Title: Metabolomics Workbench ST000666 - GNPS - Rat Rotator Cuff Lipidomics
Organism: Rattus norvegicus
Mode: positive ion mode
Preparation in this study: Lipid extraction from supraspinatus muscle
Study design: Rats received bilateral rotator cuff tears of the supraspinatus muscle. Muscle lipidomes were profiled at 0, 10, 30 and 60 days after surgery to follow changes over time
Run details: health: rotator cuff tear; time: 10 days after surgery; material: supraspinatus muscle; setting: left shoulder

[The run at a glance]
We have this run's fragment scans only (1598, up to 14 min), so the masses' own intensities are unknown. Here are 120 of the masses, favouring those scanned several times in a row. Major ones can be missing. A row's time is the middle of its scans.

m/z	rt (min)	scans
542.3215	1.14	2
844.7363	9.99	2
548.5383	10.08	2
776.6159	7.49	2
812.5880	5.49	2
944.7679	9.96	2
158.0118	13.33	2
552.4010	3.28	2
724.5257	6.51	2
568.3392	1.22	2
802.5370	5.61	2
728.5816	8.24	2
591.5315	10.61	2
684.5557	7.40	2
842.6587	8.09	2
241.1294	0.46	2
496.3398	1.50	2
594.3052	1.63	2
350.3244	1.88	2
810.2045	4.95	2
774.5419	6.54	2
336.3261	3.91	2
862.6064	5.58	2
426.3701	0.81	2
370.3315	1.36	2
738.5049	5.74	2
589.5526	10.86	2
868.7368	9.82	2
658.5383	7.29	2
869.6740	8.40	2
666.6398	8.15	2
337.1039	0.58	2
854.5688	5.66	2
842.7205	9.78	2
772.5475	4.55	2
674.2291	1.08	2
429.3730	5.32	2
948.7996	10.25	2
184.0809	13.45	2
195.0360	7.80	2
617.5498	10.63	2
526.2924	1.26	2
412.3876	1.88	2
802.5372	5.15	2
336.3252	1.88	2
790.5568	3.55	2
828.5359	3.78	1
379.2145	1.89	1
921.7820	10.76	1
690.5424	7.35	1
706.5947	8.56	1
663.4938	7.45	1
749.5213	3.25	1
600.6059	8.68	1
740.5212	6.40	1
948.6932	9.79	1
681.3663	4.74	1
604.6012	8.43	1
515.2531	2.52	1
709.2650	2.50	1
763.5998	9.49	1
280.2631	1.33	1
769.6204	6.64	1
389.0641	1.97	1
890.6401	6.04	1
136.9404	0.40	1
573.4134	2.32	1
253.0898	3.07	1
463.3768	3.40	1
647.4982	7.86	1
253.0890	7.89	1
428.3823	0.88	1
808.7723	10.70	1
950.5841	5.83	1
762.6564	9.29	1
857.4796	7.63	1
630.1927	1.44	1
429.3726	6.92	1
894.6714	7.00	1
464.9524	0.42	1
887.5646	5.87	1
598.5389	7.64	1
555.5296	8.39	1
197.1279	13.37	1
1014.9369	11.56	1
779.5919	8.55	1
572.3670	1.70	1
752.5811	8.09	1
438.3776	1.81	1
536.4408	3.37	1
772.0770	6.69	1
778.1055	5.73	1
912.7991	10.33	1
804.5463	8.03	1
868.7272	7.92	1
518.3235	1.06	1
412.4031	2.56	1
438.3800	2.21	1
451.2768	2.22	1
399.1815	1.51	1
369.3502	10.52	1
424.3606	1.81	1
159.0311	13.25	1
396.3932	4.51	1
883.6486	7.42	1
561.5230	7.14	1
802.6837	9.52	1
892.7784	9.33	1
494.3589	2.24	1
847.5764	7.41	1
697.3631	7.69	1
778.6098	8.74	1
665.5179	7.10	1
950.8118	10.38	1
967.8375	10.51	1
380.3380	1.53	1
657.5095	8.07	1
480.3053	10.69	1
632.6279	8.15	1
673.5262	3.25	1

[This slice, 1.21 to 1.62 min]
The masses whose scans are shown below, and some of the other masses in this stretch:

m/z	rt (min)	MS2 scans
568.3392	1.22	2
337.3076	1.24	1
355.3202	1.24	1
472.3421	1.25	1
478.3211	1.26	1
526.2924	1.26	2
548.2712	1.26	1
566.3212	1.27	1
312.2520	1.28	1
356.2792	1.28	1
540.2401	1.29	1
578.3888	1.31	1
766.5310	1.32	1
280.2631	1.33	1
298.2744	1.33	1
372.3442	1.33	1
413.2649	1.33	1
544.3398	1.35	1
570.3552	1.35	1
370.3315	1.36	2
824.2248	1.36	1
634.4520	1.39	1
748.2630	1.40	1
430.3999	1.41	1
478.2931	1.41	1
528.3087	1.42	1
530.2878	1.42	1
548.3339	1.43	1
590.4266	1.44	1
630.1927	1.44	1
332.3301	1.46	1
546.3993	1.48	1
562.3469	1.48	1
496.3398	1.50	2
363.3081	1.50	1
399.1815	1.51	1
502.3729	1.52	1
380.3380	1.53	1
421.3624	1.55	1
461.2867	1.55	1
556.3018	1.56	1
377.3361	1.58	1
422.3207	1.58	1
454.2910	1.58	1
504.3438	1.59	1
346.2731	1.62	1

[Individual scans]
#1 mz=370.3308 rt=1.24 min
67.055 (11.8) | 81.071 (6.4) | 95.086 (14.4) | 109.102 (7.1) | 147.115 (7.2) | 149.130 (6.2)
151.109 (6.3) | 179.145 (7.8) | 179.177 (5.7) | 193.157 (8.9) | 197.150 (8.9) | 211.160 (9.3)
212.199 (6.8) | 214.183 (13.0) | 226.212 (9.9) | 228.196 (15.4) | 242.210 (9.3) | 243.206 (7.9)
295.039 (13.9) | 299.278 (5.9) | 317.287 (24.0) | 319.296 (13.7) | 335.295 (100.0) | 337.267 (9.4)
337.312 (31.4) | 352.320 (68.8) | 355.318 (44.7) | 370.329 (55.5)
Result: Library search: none. No confident formula. Losses from the precursor: H2O + NH3 to 335.295. Fragments with one fitting formula: 95.086 C7H11+, 67.055 C5H7+.

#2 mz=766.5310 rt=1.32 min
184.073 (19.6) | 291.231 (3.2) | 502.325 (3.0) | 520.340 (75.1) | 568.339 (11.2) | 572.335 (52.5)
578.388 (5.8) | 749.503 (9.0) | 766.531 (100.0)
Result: Tentative composition C39H76NO13+. A better scan would help confirm this.

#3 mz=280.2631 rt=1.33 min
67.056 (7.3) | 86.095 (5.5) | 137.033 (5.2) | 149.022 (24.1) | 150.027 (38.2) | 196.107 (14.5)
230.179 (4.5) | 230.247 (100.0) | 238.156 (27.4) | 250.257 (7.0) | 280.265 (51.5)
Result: Tentative composition C18H34NO+.

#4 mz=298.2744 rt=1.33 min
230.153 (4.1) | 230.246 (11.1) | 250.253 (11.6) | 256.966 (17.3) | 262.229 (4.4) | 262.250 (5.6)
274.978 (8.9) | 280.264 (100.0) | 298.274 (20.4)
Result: Tentative composition C18H36NO2+. A better scan would help confirm this. Confidence 0.74.
Peak assignments: 298.274 C18H36NO2+ (precursor); 280.264 C18H34NO+ loss of H2O; 250.253 C17H32N+ loss of CH4O2

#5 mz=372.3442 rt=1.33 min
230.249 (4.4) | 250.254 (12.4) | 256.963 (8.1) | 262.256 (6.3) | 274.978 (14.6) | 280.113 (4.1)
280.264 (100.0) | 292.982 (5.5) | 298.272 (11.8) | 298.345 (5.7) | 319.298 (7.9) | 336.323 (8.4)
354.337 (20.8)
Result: Tentative composition C22H46NO3+. A better scan would help confirm this. Some main peaks are unassigned, so the spectrum may be mixed.

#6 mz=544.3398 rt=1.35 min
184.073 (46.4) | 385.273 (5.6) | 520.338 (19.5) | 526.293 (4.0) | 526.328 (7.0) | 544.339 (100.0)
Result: Level 3: LPC 20:4 | C28H50NO7P | [M+H]+. The chain is known only by its carbons and double bonds.
Peak assignments: 544.339 C28H51NO7P+ (precursor); 526.328 C28H49NO6P+ loss of H2O; 184.073 C5H15NO4P+

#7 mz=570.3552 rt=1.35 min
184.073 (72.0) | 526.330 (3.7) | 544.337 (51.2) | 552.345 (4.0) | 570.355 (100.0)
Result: Ion C30H53NO7P+, likely [M+H]+ of C30H52NO7P; structure open. Confidence 0.88. Likely class: Glycerophospholipids. A better scan would help confirm this.
Peak assignments: 570.355 C30H53NO7P+ (precursor); 552.345 C30H51NO6P+ loss of H2O; 526.330 C28H49NO6P+ loss of C2H4O; 184.073 C5H15NO4P+

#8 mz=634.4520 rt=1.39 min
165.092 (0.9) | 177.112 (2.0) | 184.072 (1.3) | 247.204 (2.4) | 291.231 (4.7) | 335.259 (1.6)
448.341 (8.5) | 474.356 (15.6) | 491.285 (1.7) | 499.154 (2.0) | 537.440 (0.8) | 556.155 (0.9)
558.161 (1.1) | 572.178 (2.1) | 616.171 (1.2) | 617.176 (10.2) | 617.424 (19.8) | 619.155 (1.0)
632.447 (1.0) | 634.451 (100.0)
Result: Tentatively Nonoxynol-9, CCCCCCCCCc1ccc(OCCOCCOCCOCCOCCOCCOCCOCCOCCO)cc1 (C33H60O10, [M+NH4]+). Confidence 0.69. Likely class: Phenol ethers.
Peak assignments: 634.451 C33H64NO10+ (precursor); 617.424 C33H61O10+ loss of NH3; 491.285 C24H43O10+; 335.259 C21H35O3+; 291.231 C19H31O2+; 177.112 C8H17O4+; 165.092 C10H13O2+
Candidates for C33H60O10 [M+NH4]+, with the chance of each: Nonoxynol-9, CCCCCCCCCc1ccc(OCCOCCOCCOCCOCCOCCOCCOCCOCCO)cc1 0.69; CCC(C)CCC(CC)c1ccc(OCCOCCOCCOCCOCCOCCOCCOCCOCCO)cc1 0.06; CCC(C)CC(C)(CC)c1ccc(OCCOCCOCCOCCOCCOCCOCCOCCOCCO)cc1 0.05; CCCCCCC(C)(C)c1ccc(OCCOCCOCCOCCOCCOCCOCCOCCOCCO)cc1 0.04; other 0.16

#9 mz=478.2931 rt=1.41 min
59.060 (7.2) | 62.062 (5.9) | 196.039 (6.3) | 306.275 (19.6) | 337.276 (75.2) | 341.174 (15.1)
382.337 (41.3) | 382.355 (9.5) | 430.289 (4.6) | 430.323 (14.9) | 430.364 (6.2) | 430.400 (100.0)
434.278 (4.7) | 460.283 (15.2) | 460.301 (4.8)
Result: Fragments are those of a lysophosphatidylethanolamine. Mass fits LPE 18:2, C23H44NO7P, as [M+H]+. Double-bond position and branching are not determined.
Peak assignments: 460.283 C23H43NO6P+ loss of H2O; 341.174 C14H30O7P+

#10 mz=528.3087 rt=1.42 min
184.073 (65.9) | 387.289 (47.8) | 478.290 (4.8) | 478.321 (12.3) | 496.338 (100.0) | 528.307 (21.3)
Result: The ion is C27H47NO7P+. Confidence 0.94. Likely class: Glycerophospholipids.
Peak assignments: 528.307 C27H47NO7P+ (precursor); 387.289 C25H39O3+; 184.073 C5H15NO4P+

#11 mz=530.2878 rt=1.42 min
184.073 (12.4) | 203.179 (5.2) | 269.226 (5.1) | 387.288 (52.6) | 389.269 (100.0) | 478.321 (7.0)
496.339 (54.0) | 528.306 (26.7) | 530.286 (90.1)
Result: Tentative composition C26H45NO8P+. A better scan would help confirm this. Confidence 0.59.
Peak assignments: 530.286 C26H45NO8P+ (precursor); 389.269 C24H37O4+; 387.288 C25H39O3+; 269.226 C20H29+; 203.179 C15H23+; 184.073 C5H15NO4P+

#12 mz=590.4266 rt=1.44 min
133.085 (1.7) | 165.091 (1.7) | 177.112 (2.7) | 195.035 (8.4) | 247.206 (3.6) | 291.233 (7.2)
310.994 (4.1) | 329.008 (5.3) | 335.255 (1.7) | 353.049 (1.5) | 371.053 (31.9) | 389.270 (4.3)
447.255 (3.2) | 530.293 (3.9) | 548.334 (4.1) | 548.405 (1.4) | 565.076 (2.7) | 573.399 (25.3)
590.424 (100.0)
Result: Tentative composition C31H60NO9+. A better scan would help confirm this.

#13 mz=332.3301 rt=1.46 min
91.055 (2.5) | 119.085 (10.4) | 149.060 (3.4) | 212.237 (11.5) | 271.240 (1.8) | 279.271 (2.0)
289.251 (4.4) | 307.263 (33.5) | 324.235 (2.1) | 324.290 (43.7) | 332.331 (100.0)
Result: Tentative composition C23H42N+.

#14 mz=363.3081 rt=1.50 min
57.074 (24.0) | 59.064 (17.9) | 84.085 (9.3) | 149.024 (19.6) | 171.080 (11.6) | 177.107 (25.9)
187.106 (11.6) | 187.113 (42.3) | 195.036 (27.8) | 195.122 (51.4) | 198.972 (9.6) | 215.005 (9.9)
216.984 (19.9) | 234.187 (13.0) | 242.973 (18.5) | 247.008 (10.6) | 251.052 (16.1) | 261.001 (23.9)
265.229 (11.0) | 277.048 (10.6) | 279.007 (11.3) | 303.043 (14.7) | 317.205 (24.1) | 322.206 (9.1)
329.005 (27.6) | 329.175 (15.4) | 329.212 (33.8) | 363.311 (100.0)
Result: Tentative composition C20H43O5+. A better scan would help confirm this. Some main peaks are unassigned, so the spectrum may be mixed.

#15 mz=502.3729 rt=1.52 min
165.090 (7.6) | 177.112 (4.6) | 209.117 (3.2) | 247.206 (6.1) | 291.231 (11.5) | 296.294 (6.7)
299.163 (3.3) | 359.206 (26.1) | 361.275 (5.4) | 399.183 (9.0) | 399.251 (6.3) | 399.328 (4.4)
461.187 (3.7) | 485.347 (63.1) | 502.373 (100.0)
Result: Ion C27H52NO7+, likely [M+NH4]+ of C27H48O7; structure open. Confidence 0.87. Likely class: Benzene and substituted derivatives.
Peak assignments: 502.373 C27H52NO7+ (precursor); 485.347 C27H49O7+ loss of NH3; 359.206 C18H31O7+; 296.294 C19H38NO+; 247.206 C17H27O+; 209.117 C12H17O3+; 165.090 C10H13O2+
Candidates for C27H48O7 [M+NH4]+, with the chance of each: CCCCCCC(C)(C)c1ccc(OCCOCCOCCOCCOCCOCCO)cc1 0.13; CCCCCCCCCc1ccc(OCCOCCOCCOCCOCCOCCO)cc1 0.12; other 0.75

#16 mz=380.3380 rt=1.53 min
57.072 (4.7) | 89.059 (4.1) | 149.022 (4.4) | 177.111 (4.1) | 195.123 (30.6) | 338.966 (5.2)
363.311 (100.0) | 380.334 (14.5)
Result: [M+NH4]+ of C20H42O5; probably 3,6,9,12-Tetraoxatetracosan-1-ol, CCCCCCCCCCCCOCCOCCOCCOCCO or a near isomer. Confidence 0.76. Likely class: Organooxygen compounds.
Peak assignments: 380.334 C20H46NO5+ (precursor); 363.311 C20H43O5+ loss of NH3; 195.123 C8H19O5+

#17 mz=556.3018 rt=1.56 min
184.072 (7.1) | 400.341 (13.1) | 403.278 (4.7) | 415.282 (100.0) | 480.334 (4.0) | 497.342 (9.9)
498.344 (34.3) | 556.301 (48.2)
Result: The ion is C28H47NO8P+.

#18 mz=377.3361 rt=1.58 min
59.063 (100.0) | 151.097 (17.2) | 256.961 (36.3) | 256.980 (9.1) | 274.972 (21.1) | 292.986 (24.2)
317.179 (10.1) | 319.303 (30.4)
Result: Tentative composition C20H45N2O4+. Another ion of the same compound would help confirm this. Some main peaks are unassigned, so the spectrum may be mixed.

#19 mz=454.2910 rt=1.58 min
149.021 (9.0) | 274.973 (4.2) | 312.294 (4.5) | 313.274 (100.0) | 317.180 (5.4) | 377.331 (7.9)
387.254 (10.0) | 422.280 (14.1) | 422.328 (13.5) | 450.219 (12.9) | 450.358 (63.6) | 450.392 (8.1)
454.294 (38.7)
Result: Level 3: LPE 16:0 | C21H44NO7P | [M+H]+.
Peak assignments: 454.294 C21H45NO7P+ (precursor); 313.274 C19H37O3+

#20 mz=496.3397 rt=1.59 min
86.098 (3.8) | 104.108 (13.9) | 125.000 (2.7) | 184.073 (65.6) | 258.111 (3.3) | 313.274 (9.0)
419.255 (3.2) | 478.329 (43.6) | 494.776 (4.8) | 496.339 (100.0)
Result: [M+H]+ of LPC 16:0, C24H50NO7P (rule-based lipid annotation). The spectrum gives chain length, not branching or attachment site.
Peak assignments: 496.339 C24H51NO7P+ (precursor); 478.329 C24H49NO6P+ loss of H2O; 419.255 C21H40O6P+; 313.274 C19H37O3+; 258.111 C8H21NO6P+; 184.073 C5H15NO4P+; 125.000 C2H6O4P+; 104.108 C5H14NO+

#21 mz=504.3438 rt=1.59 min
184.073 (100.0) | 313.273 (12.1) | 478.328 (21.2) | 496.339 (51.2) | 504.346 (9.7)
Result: Ion C26H51NO6P+, likely [M+H]+ of C26H50NO6P; structure open. Confidence 0.94. Likely class: Glycerophospholipids.
Peak assignments: 504.346 C26H51NO6P+ (precursor); 478.328 C24H49NO6P+ loss of C2H2; 313.273 C19H37O3+; 184.073 C5H15NO4P+

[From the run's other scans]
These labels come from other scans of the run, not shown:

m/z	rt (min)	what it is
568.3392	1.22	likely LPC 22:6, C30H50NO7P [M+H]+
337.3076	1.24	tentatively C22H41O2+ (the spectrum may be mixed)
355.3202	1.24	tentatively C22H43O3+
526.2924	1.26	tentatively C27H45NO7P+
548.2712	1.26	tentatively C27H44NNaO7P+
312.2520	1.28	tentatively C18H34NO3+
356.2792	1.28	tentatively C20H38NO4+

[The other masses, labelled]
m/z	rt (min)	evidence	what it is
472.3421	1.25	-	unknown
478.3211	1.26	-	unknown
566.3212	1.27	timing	probably [M+Na]+ of the molecule that gives 544.3398 (LPC 20:4)
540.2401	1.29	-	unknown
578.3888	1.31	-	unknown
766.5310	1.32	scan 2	tentatively C39H76NO13+
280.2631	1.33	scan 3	tentatively C18H34NO+
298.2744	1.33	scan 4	tentatively C18H36NO2+
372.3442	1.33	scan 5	tentatively C22H46NO3+ (the spectrum may be mixed)
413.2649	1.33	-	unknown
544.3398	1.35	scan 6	LPC 20:4, C28H50NO7P [M+H]+
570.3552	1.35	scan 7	probably C30H52NO7P [M+H]+
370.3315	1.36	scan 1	unknown
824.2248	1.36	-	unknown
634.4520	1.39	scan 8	tentatively Nonoxynol-9, C33H60O10 [M+NH4]+, usually a lab contaminant
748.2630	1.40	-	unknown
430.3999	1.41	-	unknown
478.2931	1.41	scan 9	LPE 18:2, C23H44NO7P [M+H]+
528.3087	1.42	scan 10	C27H47NO7P+
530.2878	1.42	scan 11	tentatively C26H45NO8P+
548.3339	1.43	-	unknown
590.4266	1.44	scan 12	tentatively C31H60NO9+
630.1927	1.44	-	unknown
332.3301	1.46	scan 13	tentatively C23H42N+
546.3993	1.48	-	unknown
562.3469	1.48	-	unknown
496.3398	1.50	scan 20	LPC 16:0, C24H50NO7P [M+H]+
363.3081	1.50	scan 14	tentatively C20H43O5+ (the spectrum may be mixed)
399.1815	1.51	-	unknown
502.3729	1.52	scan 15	probably C27H48O7 [M+NH4]+
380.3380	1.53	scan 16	likely 3,6,9,12-Tetraoxatetracosan-1-ol or an isomer, C20H42O5 [M+NH4]+, usually a lab contaminant
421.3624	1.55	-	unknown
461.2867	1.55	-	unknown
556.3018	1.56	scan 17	probably C28H47NO8P+
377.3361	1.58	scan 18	tentatively C20H45N2O4+ (the spectrum may be mixed)
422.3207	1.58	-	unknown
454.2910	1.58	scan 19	LPE 16:0, C21H44NO7P [M+H]+
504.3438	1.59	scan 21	probably C26H50NO6P [M+H]+
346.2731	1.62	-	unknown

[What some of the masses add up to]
- At 1.35 min, 2 masses probably come from one molecule, LPC 20:4 (C28H50NO7P): 544.3398 [M+H]+ and 566.3212 [M+Na]+.